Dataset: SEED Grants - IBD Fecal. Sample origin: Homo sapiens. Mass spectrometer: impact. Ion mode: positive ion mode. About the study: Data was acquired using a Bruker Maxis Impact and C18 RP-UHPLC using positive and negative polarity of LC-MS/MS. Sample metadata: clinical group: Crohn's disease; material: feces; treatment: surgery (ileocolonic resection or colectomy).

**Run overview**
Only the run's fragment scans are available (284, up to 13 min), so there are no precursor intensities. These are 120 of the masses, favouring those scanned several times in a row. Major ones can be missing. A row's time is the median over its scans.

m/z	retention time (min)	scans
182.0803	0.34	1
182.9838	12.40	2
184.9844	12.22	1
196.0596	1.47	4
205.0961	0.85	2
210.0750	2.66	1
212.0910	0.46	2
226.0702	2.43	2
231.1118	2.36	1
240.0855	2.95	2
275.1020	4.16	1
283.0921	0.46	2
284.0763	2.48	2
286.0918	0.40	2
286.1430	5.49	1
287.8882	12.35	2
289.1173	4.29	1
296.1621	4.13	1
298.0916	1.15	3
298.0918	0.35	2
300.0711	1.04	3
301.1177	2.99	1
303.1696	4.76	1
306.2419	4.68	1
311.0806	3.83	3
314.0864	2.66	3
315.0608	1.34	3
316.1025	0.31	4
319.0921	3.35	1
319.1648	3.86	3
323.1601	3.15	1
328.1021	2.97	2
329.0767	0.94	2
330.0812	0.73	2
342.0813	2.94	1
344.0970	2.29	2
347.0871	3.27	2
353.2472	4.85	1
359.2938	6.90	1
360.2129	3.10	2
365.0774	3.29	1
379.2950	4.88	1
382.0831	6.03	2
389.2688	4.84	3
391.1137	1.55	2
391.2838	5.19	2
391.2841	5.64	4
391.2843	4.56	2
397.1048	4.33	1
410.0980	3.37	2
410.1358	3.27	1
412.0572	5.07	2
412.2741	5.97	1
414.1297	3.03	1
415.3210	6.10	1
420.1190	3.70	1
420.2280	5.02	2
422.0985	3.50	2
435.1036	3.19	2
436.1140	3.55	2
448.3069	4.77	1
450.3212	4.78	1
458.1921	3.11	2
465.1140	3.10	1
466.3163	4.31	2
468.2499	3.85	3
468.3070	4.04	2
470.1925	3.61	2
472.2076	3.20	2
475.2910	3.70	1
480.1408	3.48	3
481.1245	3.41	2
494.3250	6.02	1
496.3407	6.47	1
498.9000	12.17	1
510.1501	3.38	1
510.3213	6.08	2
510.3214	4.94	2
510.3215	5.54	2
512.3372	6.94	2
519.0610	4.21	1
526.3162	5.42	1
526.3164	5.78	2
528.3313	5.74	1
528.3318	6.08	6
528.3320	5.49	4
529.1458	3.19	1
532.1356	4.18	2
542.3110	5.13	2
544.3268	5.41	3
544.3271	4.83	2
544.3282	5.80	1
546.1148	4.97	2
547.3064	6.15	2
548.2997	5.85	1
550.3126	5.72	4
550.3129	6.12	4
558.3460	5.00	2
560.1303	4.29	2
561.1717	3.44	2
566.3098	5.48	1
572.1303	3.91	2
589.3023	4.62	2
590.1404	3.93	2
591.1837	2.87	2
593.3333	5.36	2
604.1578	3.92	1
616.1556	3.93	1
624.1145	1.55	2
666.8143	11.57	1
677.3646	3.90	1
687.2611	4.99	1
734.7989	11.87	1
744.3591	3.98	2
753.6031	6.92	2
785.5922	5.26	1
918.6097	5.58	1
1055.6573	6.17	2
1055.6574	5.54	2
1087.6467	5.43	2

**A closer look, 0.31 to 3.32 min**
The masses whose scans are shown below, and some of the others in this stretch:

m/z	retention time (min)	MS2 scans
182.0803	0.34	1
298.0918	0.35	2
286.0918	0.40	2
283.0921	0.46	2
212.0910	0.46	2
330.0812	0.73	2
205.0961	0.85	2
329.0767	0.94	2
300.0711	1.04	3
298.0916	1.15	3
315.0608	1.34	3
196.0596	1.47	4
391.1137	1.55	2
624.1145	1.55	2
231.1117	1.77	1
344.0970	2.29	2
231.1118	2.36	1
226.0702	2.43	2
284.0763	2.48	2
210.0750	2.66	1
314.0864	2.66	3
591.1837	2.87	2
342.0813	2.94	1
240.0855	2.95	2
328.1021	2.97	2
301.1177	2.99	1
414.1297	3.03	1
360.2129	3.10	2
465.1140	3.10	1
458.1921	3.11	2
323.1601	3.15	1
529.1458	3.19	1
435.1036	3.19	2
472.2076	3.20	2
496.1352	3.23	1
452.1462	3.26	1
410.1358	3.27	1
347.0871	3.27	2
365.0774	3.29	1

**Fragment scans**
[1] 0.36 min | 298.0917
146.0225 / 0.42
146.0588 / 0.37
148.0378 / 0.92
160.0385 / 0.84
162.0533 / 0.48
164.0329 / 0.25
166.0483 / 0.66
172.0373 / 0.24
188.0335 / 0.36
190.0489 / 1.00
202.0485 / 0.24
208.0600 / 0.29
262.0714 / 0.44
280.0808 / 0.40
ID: The ion is C13H16NO7+. Confidence 1.00.
Peak formulas, by exact mass:
  202.0485: C11H8NO3+
  190.0489: C10H8NO3+
  188.0335: C10H6NO3+
  172.0373: C10H6NO2+
  166.0483: C8H8NO3+
  164.0329: C8H6NO3+
  162.0533: C9H8NO2+
  160.0385: C9H6NO2+
  148.0378: C8H6NO2+
  146.0588: C9H8NO+

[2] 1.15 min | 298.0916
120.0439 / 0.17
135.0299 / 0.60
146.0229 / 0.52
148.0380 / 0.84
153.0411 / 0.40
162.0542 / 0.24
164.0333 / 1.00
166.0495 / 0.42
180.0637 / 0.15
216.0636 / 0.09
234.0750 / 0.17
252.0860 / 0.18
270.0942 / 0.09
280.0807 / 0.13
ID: Likely formula C13H15NO7 ([M+H]+, ion C13H16NO7+). Confidence 0.92.
Peak formulas, by exact mass:
  280.0807: C13H14NO6+ (loss of H2O)
  270.0942: C12H16NO6+ (loss of CO)
  234.0750: C12H12NO4+ (loss of CH2O2 + H2O)
  216.0636: C12H10NO3+
  180.0637: C9H10NO3+
  164.0333: C8H6NO3+
  162.0542: C9H8NO2+
  153.0411: C7H7NO3+•
  148.0380: C8H6NO2+
  135.0299: C7H5NO2+•
  120.0439: C7H6NO+

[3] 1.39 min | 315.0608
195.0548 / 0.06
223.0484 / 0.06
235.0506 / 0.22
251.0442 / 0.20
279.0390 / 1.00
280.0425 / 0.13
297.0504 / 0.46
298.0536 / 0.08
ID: Likely formula C15H10N2O6 ([M+H]+, ion C15H11N2O6+). A better scan would help confirm this. Confidence 0.83.
Peak formulas, by exact mass:
  223.0484: C13H7N2O2+ (loss of C2H4O4)

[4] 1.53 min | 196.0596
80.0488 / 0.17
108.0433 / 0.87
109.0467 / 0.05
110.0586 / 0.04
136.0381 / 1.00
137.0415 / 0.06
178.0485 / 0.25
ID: The ion is C9H10NO4+. Confidence 1.00.
Peak formulas, by exact mass:
  178.0485: C9H8NO3+ (loss of H2O)
  136.0381: C7H6NO2+ (loss of C2H4O2)
  110.0586: C6H8NO+ (loss of C3H2O3)
  108.0433: C6H6NO+ (loss of C3H4O3)
  80.0488: C5H6N+

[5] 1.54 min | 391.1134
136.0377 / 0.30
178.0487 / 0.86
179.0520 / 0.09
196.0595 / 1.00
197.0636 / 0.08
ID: The ion is C18H19N2O8+. Confidence 1.00. Likely class: Benzene and substituted derivatives.
Peak formulas, by exact mass:
  196.0595: C9H10NO4+
  178.0487: C9H8NO3+
  136.0377: C7H6NO2+

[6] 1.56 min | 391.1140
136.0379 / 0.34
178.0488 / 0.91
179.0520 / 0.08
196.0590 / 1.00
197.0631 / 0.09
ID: The ion is C18H19N2O8+. Confidence 1.00. Likely class: Benzene and substituted derivatives.
Peak formulas, by exact mass:
  196.0590: C9H10NO4+
  178.0488: C9H8NO3+
  136.0379: C7H6NO2+

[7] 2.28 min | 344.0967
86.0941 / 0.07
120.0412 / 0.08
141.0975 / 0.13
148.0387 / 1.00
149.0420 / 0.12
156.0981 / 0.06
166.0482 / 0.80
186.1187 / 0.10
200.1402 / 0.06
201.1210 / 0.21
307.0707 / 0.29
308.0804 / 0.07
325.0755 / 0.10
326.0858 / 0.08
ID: Likely formula C14H17NO9 ([M+H]+, ion C14H18NO9+). Confidence 0.95.
Peak formulas, by exact mass:
  326.0858: C14H16NO8+ (loss of H2O)
  166.0482: C8H8NO3+
  148.0387: C8H6NO2+

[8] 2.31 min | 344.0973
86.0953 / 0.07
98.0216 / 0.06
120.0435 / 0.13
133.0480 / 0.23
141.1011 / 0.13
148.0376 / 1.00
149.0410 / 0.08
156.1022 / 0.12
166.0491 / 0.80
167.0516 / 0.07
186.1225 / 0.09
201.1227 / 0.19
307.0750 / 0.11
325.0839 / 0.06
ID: Likely formula C14H17NO9 ([M+H]+, ion C14H18NO9+). Confidence 0.95.
Peak formulas, by exact mass:
  166.0491: C8H8NO3+
  148.0376: C8H6NO2+
  133.0480: C5H9O4+
  120.0435: C7H6NO+
  86.0953: C5H12N+

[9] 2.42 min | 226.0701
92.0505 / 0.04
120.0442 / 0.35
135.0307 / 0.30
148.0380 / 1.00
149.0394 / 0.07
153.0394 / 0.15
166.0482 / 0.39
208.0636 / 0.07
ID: Likely formula C10H11NO5 ([M+H]+, ion C10H12NO5+). Confidence 1.00.
Peak formulas, by exact mass:
  166.0482: C8H8NO3+ (loss of C2H4O2)
  148.0380: C8H6NO2+ (loss of C2H6O3)
  135.0307: C7H5NO2+•
  120.0442: C7H6NO+
Possible structures for C10H11NO5 [M+H]+ (probability):
  17% O=C(O)CCNc1cc(C(=O)O)ccc1O (in silico)
  83% something else

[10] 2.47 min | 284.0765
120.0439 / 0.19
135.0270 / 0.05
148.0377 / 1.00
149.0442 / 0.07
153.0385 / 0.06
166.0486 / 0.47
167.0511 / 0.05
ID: Likely formula C12H13NO7 ([M+H]+, ion C12H14NO7+). Confidence 0.99.
Peak formulas, by exact mass:
  166.0486: C8H8NO3+
  153.0385: C4H9O6+
  149.0442: C5H9O5+
  148.0377: C8H6NO2+
  135.0270: C4H7O5+
  120.0439: C7H6NO+

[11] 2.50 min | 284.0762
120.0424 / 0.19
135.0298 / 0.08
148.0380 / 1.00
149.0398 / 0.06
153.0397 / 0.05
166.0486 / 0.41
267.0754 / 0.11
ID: Likely formula C12H13NO7 ([M+H]+, ion C12H14NO7+). Confidence 0.99.
Peak formulas, by exact mass:
  166.0486: C8H8NO3+
  148.0380: C8H6NO2+

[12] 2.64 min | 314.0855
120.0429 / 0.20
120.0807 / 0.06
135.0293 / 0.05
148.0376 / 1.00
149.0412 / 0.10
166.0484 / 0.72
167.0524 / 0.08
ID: Likely formula C13H15NO8 ([M+H]+, ion C13H16NO8+). Confidence 0.98.
Peak formulas, by exact mass:
  166.0484: C8H8NO3+
  148.0376: C8H6NO2+
  120.0807: C8H10N+
  120.0429: C7H6NO+

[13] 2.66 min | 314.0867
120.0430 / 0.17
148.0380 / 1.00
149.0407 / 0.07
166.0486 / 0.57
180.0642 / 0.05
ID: Likely formula C13H15NO8 ([M+H]+, ion C13H16NO8+). Confidence 0.99.
Peak formulas, by exact mass:
  180.0642: C9H10NO3+
  166.0486: C8H8NO3+
  148.0380: C8H6NO2+
  120.0430: C7H6NO+

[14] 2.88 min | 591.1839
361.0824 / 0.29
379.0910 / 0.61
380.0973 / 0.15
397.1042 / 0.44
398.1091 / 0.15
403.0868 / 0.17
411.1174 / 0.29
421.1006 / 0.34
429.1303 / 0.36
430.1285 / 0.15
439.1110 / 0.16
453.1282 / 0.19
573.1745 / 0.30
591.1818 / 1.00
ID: Level 4: C23H24F2N10O7 | [M+H]+.
Peak formulas, by exact mass:
  591.1818: C23H25F2N10O7+ precursor
  573.1745: C23H23F2N10O6+ (loss of H2O)
  429.1303: C17H15F2N10O2+

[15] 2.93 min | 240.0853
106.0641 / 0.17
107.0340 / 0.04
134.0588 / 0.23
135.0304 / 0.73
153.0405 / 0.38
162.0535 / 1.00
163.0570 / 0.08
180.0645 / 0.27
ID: Likely formula C11H13NO5 ([M+H]+, ion C11H14NO5+). Confidence 1.00.
Peak formulas, by exact mass:
  180.0645: C9H10NO3+ (loss of C2H4O2)
  162.0535: C9H8NO2+ (loss of C2H6O3)
  153.0405: C7H7NO3+•
  135.0304: C7H5NO2+•
  134.0588: C8H8NO+
  107.0340: C3H7O4+
  106.0641: C7H8N+

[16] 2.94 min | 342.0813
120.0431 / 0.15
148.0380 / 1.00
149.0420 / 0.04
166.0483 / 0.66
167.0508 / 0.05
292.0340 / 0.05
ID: Likely formula C14H15NO9 ([M+H]+, ion C14H16NO9+). Confidence 0.98.
Peak formulas, by exact mass:
  166.0483: C8H8NO3+
  148.0380: C8H6NO2+
  120.0431: C7H6NO+
Possible structures for C14H15NO9 [M+H]+ (probability):
  46% 2-Hydroxy-1,4-benzoxazin-3-one glucuronide, O=C(O)C1OC(OC2Oc3ccccc3N=C2O)C(O)C(O)C1O
  54% something else

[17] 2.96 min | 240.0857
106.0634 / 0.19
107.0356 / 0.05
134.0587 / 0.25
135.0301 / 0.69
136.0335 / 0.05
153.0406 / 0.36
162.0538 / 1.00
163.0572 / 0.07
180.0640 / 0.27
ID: Likely formula C11H13NO5 ([M+H]+, ion C11H14NO5+). Confidence 1.00. Likely class: Carboxylic acids and derivatives.
Peak formulas, by exact mass:
  180.0640: C9H10NO3+ (loss of C2H4O2)
  162.0538: C9H8NO2+ (loss of C2H6O3)
  153.0406: C7H7NO3+•
  135.0301: C7H5NO2+•
  134.0587: C8H8NO+
  106.0634: C7H8N+

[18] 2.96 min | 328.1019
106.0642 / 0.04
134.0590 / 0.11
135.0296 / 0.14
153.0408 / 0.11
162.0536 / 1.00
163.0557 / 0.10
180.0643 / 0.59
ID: Likely formula C14H17NO8 ([M+H]+, ion C14H18NO8+). Confidence 0.96.
Peak formulas, by exact mass:
  180.0643: C9H10NO3+
  162.0536: C9H8NO2+
  153.0408: C7H7NO3+•
  135.0296: C7H5NO2+•
  134.0590: C8H8NO+
  106.0642: C7H8N+

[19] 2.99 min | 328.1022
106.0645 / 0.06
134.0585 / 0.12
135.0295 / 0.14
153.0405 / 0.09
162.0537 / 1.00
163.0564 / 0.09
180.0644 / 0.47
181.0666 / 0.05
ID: Likely formula C14H17NO8 ([M+H]+, ion C14H18NO8+). Confidence 0.96.
Peak formulas, by exact mass:
  180.0644: C9H10NO3+
  162.0537: C9H8NO2+
  135.0295: C7H5NO2+•
  134.0585: C8H8NO+
  106.0645: C7H8N+

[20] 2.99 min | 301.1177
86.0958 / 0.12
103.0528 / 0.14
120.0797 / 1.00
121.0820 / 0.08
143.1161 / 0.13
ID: Tentative composition C16H17N2O4+. Confidence 0.51.
Peak formulas, by exact mass:
  120.0797: C8H10N+
  103.0528: C8H7+
Possible structures for C16H16N2O4 [M+H]+ (probability):
  14% NC(Cc1ccccc1)C(=O)Nc1ccc(O)c(C(=O)O)c1 (in silico)
  86% something else

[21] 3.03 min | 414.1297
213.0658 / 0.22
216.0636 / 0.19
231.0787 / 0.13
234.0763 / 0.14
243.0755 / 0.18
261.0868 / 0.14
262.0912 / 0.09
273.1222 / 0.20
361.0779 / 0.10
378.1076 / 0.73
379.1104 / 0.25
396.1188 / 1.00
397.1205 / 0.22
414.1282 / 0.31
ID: Tentative formulas, best first: C18H25NO8P+, score 0.47.

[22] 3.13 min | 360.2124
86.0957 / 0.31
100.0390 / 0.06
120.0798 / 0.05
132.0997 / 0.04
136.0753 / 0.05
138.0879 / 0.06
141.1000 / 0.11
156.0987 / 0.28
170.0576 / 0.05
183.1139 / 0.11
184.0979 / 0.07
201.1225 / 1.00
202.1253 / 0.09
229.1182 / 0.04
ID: Likely formula C16H29N3O6 ([M+H]+, ion C16H30N3O6+). Confidence 0.99. Likely class: Polypeptides.
Peak formulas, by exact mass:
  201.1225: C9H17N2O3+
  136.0753: C8H10NO+
  120.0798: C8H10N+
  100.0390: C4H6NO2+
  86.0957: C5H12N+
Possible structures for C16H29N3O6 [M+H]+ (probability):
  11% Asp-Ile-Ile, CCC(C)C(NC(=O)C(NC(=O)C(N)CC(=O)O)C(C)CC)C(=O)O
  8% Asp-Leu-Ile, CCC(C)C(NC(=O)C(CC(C)C)NC(=O)C(N)CC(=O)O)C(=O)O
  7% Asp-Leu-Leu, CC(C)CC(NC(=O)C(CC(C)C)NC(=O)C(N)CC(=O)O)C(=O)O
  7% Asp-Ile-Leu, CCC(C)C(NC(=O)C(N)CC(=O)O)C(=O)NC(CC(C)C)C(=O)O
  67% something else

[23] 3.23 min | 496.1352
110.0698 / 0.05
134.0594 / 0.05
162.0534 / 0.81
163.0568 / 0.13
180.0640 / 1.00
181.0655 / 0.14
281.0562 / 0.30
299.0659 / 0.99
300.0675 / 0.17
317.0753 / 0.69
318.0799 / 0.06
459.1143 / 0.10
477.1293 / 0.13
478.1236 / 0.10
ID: Tentative formulas, best first: C25H26N3O4S2+, score 0.17.

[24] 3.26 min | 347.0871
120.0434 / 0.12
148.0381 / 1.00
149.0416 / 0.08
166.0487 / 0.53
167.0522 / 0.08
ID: Likely formula C16H14N2O7 ([M+H]+, ion C16H15N2O7+). Confidence 0.98.
Peak formulas, by exact mass:
  166.0487: C8H8NO3+
  148.0381: C8H6NO2+
  120.0434: C7H6NO+

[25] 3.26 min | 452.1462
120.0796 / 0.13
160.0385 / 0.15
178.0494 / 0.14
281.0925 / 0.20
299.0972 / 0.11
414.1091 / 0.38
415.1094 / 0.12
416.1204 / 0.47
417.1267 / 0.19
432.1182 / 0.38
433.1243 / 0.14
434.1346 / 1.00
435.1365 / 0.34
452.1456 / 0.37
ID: Formula only (level 4): ion C21H19FN7O4+; adduct uncertain.
Peak formulas, by exact mass:
  452.1456: C21H19FN7O4+ precursor
  434.1346: C21H17FN7O3+ (loss of H2O)
  416.1204: C21H16N6O4+•
  299.0972: C14H13N5O3+•
  281.0925: C14H10FN6+
  178.0494: C6H9FNO4+
  120.0796: C8H10N+

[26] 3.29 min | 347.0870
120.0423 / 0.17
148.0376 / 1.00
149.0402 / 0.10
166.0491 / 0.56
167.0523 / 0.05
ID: Likely formula C16H14N2O7 ([M+H]+, ion C16H15N2O7+). Confidence 0.98.
Peak formulas, by exact mass:
  166.0491: C8H8NO3+
  148.0376: C8H6NO2+

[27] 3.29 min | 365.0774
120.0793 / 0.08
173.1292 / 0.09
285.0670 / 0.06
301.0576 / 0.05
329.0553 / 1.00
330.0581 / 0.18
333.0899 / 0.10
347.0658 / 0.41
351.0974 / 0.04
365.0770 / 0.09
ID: Precursor loses 2 H2O to 329.0553. Tentative formulas, best first: C17H18FN2O2S2+, score 0.56; C16H14FN2O7+, score 0.44. Top candidate: [M+H]+ of C17H17FN2O2S2. If C17H18FN2O2S2+: assigned product ions: 347.0658 C17H16FN2OS2+, 329.0553 C17H14FN2S2+, 285.0670 C15H13N2O2S+, 120.0793 C8H10N+.

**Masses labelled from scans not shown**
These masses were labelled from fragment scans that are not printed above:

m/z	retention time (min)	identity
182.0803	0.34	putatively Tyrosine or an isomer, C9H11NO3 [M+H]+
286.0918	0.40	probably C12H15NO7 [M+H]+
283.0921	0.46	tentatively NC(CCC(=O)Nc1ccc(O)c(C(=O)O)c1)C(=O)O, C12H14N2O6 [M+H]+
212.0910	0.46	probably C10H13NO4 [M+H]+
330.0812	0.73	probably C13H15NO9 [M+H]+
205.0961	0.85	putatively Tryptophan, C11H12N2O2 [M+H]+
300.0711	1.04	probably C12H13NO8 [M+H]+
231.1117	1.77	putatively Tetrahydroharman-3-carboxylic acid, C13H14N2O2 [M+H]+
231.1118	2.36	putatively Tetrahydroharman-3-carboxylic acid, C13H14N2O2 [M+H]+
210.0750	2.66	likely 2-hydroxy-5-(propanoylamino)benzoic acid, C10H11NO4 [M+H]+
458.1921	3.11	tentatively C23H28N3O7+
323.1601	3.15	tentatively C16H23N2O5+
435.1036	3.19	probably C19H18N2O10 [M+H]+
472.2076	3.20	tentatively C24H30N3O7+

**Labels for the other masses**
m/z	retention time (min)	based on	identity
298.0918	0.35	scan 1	C13H16NO7+
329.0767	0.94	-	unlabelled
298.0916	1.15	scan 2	probably C13H15NO7 [M+H]+
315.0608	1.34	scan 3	probably C15H10N2O6 [M+H]+
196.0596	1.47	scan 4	C9H10NO4+
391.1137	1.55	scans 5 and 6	C18H19N2O8+
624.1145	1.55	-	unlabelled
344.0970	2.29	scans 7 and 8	probably C14H17NO9 [M+H]+
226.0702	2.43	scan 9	probably C10H11NO5 [M+H]+
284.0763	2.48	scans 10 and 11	probably C12H13NO7 [M+H]+
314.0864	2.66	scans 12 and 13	probably C13H15NO8 [M+H]+
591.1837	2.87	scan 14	probably C23H24F2N10O7 [M+H]+
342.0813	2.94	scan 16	probably C14H15NO9 [M+H]+
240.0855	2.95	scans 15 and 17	probably C11H13NO5 [M+H]+
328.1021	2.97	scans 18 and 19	probably C14H17NO8 [M+H]+
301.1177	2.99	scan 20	tentatively C16H17N2O4+
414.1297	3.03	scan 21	unlabelled
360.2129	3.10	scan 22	probably C16H29N3O6 [M+H]+
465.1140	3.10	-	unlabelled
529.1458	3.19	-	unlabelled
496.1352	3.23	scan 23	unlabelled
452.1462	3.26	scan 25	C21H19FN7O4+
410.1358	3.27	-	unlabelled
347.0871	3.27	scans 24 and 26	probably C16H14N2O7 [M+H]+
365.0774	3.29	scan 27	unlabelled